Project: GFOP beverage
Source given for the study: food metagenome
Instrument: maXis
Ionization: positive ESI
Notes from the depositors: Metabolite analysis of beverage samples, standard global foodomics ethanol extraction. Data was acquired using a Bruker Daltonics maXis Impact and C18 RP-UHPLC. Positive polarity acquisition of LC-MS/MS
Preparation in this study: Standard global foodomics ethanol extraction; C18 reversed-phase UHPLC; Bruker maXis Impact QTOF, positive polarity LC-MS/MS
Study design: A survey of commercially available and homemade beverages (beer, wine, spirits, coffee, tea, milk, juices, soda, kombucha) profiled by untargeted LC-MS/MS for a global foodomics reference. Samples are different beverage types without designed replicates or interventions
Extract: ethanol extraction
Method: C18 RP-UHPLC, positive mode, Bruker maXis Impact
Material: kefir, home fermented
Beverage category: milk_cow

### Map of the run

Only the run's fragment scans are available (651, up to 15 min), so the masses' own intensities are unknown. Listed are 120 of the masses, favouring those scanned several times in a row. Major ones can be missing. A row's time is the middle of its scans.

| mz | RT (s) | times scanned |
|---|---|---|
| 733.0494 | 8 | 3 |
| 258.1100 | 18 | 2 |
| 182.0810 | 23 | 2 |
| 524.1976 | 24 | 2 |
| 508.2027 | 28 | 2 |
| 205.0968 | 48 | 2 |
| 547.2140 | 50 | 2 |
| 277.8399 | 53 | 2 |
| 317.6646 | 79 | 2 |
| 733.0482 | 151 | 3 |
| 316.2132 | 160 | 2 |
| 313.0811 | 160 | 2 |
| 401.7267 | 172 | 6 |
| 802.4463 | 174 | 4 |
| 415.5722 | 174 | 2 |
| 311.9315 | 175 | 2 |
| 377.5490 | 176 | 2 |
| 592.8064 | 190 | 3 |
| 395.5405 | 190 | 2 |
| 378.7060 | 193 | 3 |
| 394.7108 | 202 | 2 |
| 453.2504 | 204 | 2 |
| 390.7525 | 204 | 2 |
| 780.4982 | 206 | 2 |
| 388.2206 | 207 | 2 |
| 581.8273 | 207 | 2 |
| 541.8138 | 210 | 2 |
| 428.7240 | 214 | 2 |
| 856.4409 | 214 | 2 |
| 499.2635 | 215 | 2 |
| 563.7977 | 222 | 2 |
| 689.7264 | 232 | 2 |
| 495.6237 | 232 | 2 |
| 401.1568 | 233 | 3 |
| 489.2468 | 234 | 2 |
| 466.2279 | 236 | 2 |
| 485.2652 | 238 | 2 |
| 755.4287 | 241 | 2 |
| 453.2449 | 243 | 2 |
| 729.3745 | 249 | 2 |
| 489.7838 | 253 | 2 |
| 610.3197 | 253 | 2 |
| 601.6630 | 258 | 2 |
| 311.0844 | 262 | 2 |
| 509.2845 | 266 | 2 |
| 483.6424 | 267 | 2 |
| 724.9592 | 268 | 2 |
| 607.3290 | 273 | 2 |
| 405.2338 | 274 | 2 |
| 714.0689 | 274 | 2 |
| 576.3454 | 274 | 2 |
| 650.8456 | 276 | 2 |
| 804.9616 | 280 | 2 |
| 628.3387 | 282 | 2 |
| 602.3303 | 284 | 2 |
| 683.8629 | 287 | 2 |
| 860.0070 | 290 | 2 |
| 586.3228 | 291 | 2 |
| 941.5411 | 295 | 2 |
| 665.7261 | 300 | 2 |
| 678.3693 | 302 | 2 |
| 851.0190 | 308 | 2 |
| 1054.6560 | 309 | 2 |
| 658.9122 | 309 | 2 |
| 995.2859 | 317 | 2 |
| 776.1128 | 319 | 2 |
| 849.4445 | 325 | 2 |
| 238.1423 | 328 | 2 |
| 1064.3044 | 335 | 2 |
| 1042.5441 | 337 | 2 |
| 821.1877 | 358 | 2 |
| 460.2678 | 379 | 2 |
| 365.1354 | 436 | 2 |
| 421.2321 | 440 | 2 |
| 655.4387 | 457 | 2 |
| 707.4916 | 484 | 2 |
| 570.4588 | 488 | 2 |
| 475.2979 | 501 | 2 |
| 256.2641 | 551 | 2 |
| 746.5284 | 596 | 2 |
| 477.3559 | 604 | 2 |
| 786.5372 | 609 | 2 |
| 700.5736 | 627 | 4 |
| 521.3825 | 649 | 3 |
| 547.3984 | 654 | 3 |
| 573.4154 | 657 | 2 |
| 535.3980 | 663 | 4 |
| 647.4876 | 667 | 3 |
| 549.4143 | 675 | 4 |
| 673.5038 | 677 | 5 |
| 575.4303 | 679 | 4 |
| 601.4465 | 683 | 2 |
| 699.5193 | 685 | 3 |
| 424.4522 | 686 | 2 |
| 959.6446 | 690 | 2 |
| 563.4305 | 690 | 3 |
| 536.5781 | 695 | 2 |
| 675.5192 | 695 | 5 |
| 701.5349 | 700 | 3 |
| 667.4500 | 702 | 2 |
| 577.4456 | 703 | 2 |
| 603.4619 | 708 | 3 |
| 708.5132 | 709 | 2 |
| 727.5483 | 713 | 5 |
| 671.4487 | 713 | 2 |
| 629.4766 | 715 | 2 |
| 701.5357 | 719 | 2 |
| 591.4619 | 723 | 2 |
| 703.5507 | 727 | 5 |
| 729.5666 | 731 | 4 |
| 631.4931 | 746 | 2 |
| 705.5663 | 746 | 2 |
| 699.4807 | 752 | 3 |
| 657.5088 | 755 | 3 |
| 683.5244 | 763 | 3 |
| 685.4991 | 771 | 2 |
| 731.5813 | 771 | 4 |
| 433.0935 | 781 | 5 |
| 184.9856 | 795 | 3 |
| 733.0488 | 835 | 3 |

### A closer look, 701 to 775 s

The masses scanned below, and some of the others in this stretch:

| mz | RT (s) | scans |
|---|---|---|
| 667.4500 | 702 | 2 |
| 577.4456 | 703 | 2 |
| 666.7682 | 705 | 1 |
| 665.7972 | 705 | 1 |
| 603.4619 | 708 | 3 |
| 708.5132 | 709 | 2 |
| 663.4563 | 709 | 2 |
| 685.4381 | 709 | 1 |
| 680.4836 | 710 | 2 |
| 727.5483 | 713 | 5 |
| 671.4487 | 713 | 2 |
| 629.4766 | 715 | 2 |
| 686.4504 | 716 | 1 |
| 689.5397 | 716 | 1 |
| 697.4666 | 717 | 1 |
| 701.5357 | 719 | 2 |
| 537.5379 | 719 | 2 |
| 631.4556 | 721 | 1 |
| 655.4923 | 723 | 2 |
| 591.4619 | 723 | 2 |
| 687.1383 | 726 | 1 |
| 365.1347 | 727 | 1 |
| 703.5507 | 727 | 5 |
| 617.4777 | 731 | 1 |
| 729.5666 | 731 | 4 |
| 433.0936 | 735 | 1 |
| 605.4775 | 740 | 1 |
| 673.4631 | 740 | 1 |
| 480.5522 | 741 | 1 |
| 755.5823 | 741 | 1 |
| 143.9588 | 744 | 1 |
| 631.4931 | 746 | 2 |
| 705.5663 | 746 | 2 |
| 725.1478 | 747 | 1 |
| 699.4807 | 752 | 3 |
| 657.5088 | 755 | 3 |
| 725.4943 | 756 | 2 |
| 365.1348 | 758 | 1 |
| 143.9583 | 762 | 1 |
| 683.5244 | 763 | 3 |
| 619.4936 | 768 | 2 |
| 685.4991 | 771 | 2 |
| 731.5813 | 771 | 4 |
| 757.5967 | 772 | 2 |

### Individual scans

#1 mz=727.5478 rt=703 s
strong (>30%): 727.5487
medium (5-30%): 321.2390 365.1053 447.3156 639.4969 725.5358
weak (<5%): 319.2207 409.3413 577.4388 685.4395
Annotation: Tentative composition C43H76NaO7+. This scan alone may not settle the call.

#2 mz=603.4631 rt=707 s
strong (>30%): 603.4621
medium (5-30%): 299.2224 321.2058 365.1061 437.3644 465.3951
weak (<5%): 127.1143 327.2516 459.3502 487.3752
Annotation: Tentative composition C35H64NaO6+.
Assigned peaks: 299.2224 C17H31O4+; 437.3644 C27H49O4+; 487.3752 C29H52NaO4+; 603.4621 precursor

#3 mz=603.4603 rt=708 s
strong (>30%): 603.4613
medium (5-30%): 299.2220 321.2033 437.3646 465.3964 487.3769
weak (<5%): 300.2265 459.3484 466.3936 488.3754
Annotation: Tentative composition C35H64NaO6+.
Assigned peaks: 299.2220 C17H31O4+; 437.3646 C27H49O4+; 459.3484 C27H48NaO4+; 465.3964 C29H53O4+; 487.3769 C29H52NaO4+; 603.4613 precursor

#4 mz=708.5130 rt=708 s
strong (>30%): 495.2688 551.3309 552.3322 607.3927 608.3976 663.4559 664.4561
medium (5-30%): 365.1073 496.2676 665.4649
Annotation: Neutral losses: C2H7N to 663.4559. Tentative formulas, best first: C37H75NO9P+ 0.11. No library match.

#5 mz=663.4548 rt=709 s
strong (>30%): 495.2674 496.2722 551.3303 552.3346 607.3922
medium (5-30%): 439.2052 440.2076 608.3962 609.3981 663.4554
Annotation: Level 2: Tris(2,4-di-tert-butylphenyl)phosphate | C42H63O4P | [M+H]+ | CC(C)(C)c1ccc(OP(=O)(Oc2ccc(C(C)(C)C)cc2C(C)(C)C)Oc2ccc(C(C)(C)C)cc2C(C)(C)C)c(C(C)(C)C)c1 No standard was run, so an isomer is possible. Compound class: Organic acids and derivatives / Organic phosphoric acids and derivatives.
Assigned peaks: 439.2052 C26H32O4P+; 495.2674 C30H40O4P+; 551.3303 C34H48O4P+; 607.3922 C38H56O4P+ (C4H8 lost); 663.4554 precursor

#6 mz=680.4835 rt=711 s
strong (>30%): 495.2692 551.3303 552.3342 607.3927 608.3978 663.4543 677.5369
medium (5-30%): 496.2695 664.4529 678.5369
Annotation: Elutes with scan 5, and together they fit one molecule, C42H63O4P, as [M+H]+ there and [M+NH4]+ here. That would make the ion C42H67NO4P+.
Assigned peaks: 495.2692 C30H40O4P+; 551.3303 C34H48O4P+; 607.3927 C38H56O4P+ (C4H11N lost); 663.4543 C42H64O4P+ (NH3 lost); 664.4529 C41H63NO4P+ (CH4 lost)

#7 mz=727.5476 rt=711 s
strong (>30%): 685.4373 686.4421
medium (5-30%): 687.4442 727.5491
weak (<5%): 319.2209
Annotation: Tentative composition C43H76NaO7+. This scan alone may not settle the call. Much of the strong signal is not assigned to this ion.

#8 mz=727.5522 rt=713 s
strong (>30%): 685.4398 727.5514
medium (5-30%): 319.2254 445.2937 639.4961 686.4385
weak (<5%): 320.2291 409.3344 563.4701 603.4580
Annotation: Tentative composition C43H76NaO7+.

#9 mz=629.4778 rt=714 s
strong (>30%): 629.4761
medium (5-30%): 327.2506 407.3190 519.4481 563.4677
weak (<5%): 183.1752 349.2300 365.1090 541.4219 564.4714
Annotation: Tentative composition C37H66NaO6+.
Assigned peaks: 183.1752 C12H23O+; 407.3190 C25H43O4+; 629.4761 precursor

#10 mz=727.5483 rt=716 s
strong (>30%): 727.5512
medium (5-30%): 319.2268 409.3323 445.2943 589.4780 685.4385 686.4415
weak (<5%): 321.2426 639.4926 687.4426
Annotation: Tentative composition C43H76NaO7+. This scan alone may not settle the call.
Assigned peaks: 409.3323 C25H45O4+; 727.5512 precursor

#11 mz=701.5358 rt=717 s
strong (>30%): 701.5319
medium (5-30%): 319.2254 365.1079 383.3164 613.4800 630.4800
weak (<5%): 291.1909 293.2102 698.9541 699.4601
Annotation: Tentative composition C41H74NaO7+. This scan alone may not settle the call.
Assigned peaks: 291.1909 C16H28NaO3+; 701.5319 precursor

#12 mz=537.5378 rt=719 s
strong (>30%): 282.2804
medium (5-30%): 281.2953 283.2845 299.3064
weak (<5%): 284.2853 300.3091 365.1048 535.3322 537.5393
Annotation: [M+H]+ of C34H68N2O2; a weak lead is N-[2-(hexadecanoylamino)ethyl]hexadecanamide, CCCCCCCCCCCCCCCC(=O)NCCNC(=O)CCCCCCCCCCCCCCC or something close to it. Likely class: Fatty Acyls.
Assigned peaks: 281.2953 C18H37N2+; 282.2804 C18H36NO+; 299.3064 C18H39N2O+; 537.5393 precursor

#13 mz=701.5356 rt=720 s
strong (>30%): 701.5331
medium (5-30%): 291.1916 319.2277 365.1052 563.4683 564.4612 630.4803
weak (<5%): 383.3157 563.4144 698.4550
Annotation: Tentative composition C41H74NaO7+.
Assigned peaks: 291.1916 C16H28NaO3+; 319.2277 C20H31O3+; 701.5331 precursor

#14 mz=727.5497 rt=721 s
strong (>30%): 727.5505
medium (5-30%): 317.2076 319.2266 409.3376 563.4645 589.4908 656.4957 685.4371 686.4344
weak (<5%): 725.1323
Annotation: Tentative composition C43H76NaO7+.
Assigned peaks: 317.2076 C18H30NaO3+; 589.4908 C39H66NaO2+; 727.5505 precursor

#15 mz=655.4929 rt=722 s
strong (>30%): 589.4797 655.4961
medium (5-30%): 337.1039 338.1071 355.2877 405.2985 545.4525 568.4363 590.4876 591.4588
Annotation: C39H68NaO6+; most likely C39H68O6 as [M+Na]+. No structure assigned.

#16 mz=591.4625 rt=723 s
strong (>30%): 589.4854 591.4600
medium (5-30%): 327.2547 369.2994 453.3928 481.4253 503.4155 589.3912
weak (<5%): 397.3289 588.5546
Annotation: Tentative composition C34H64NaO6+.

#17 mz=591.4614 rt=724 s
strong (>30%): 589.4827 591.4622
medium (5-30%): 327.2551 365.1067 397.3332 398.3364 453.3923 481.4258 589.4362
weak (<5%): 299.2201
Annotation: Composition C34H64NaO6+; not identified further.

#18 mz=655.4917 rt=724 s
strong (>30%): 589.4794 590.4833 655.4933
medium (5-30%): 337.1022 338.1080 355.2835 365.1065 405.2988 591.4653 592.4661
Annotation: C39H68NaO6+; most likely C39H68O6 as [M+Na]+. No structure assigned. Likely class: Glycerolipids.
Assigned peaks: 591.4653 C36H63O6+ (C3H5Na lost); 655.4933 precursor

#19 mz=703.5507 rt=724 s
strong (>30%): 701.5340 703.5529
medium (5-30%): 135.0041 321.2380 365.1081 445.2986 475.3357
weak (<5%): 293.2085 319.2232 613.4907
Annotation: Tentative composition C41H76NaO7+.

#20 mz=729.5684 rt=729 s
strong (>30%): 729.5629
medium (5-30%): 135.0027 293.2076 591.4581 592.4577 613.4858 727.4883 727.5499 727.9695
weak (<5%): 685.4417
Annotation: Tentative composition C43H78NaO7+. This scan alone may not settle the call.

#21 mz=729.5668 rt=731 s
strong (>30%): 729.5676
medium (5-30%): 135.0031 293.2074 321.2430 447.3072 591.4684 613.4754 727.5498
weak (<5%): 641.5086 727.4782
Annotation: Tentative composition C43H78NaO7+. This scan alone may not settle the call.

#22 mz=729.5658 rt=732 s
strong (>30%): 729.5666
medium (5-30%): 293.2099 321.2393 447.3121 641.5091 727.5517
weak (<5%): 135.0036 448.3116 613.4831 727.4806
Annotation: Tentative composition C43H78NaO7+.
Assigned peaks: 447.3121 C27H43O5+; 613.4831 C37H66NaO5+; 729.5666 precursor

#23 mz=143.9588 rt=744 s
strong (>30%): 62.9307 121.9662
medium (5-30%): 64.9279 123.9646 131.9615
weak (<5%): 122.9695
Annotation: Reads as inorganic or metal-containing ion.

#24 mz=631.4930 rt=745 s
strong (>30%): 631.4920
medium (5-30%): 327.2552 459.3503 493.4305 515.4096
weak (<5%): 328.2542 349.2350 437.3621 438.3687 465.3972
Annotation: Composition C37H68NaO6+; not identified further.
Assigned peaks: 327.2552 C19H35O4+; 465.3972 C29H53O4+; 515.4096 C31H56NaO4+; 631.4920 precursor

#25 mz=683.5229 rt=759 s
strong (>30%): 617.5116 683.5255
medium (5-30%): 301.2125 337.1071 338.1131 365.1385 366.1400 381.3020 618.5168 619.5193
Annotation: Tentative composition C41H72NaO6+.
Assigned peaks: 301.2125 C18H30NaO2+; 381.3020 C23H41O4+; 683.5255 precursor

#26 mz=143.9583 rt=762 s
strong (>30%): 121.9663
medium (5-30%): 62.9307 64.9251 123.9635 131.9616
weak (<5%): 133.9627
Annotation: Reads as inorganic or metal-containing ion.

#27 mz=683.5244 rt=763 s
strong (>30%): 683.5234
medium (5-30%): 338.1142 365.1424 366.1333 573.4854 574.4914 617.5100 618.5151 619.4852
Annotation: Tentative composition C41H72NaO6+.
Assigned peaks: 619.4852 C36H68NaO6+ (C5H4 lost); 683.5234 precursor

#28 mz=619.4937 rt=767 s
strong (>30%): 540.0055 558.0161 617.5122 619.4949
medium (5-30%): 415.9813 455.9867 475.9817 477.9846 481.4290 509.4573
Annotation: Composition C36H68NaO6+; not identified further. Much of the strong signal is not assigned to this ion.

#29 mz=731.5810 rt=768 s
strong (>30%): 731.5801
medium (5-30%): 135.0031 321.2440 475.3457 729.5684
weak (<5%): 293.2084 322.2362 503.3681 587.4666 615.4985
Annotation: Tentative formulas, best first: C40H79N2O9+ 0.08. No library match.

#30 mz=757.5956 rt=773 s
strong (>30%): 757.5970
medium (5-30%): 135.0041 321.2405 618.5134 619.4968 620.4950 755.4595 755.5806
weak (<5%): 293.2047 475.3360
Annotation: Tentative composition C45H82NaO7+.
Assigned peaks: 135.0041 C5H4NaO3+; 475.3360 C27H48NaO5+; 619.4968 C38H67O6+; 757.5970 precursor

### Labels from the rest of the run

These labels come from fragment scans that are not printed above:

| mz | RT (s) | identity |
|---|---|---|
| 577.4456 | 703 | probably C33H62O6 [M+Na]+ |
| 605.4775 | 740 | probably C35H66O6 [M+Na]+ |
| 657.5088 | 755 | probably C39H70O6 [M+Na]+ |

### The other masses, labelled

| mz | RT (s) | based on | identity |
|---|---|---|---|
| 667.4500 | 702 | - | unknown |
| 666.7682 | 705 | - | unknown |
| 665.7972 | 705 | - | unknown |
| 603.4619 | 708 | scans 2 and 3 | tentatively C35H64NaO6+ |
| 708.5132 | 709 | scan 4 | unknown |
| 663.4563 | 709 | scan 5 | putatively Tris(2,4-di-tert-butylphenyl)phosphate, C42H63O4P [M+H]+, usually a lab contaminant |
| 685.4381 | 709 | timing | probably [M+Na]+ of the molecule that gives 663.4563 (putatively Tris(2,4-di-tert-butylphenyl)phosphate), usually a lab contaminant |
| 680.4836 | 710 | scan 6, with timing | probably [M+NH4]+ of the molecule that gives 663.4563 (putatively Tris(2,4-di-tert-butylphenyl)phosphate), usually a lab contaminant |
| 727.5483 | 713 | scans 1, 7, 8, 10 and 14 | tentatively C43H76NaO7+ |
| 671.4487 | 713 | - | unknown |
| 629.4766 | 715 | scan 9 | tentatively C37H66NaO6+ |
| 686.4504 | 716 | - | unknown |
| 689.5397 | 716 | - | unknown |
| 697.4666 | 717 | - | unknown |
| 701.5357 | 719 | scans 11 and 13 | tentatively C41H74NaO7+ |
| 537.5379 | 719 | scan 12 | tentatively N-[2-(hexadecanoylamino)ethyl]hexadecanamide or an isomer, C34H68N2O2 [M+H]+, usually a lab contaminant |
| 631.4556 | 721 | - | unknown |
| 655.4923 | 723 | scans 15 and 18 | probably C39H68O6 [M+Na]+ |
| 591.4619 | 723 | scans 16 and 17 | tentatively C34H64NaO6+ |
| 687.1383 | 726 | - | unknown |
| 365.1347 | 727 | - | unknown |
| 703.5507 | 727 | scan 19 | tentatively C41H76NaO7+ |
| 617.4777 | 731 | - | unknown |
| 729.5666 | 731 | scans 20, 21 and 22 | tentatively C43H78NaO7+ |
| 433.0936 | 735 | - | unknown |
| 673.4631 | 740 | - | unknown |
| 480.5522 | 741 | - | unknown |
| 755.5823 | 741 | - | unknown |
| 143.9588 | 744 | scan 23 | probably an inorganic or metal-containing ion |
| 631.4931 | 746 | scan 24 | C37H68NaO6+ |
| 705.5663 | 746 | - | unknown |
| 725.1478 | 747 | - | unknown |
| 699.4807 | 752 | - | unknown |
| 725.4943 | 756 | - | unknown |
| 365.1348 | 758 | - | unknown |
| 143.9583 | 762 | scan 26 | probably an inorganic or metal-containing ion |
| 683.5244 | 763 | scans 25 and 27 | tentatively C41H72NaO6+ |
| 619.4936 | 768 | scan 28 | probably C36H68NaO6+ (the spectrum may be mixed) |
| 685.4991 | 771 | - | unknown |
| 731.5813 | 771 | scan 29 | unknown |
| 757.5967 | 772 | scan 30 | tentatively C45H82NaO7+ |

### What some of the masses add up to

- At 709 s, 3 masses probably come from one molecule, putatively Tris(2,4-di-tert-butylphenyl)phosphate (C42H63O4P), usually a lab contaminant: 663.4563 [M+H]+, 685.4381 [M+Na]+ and 680.4836 [M+NH4]+.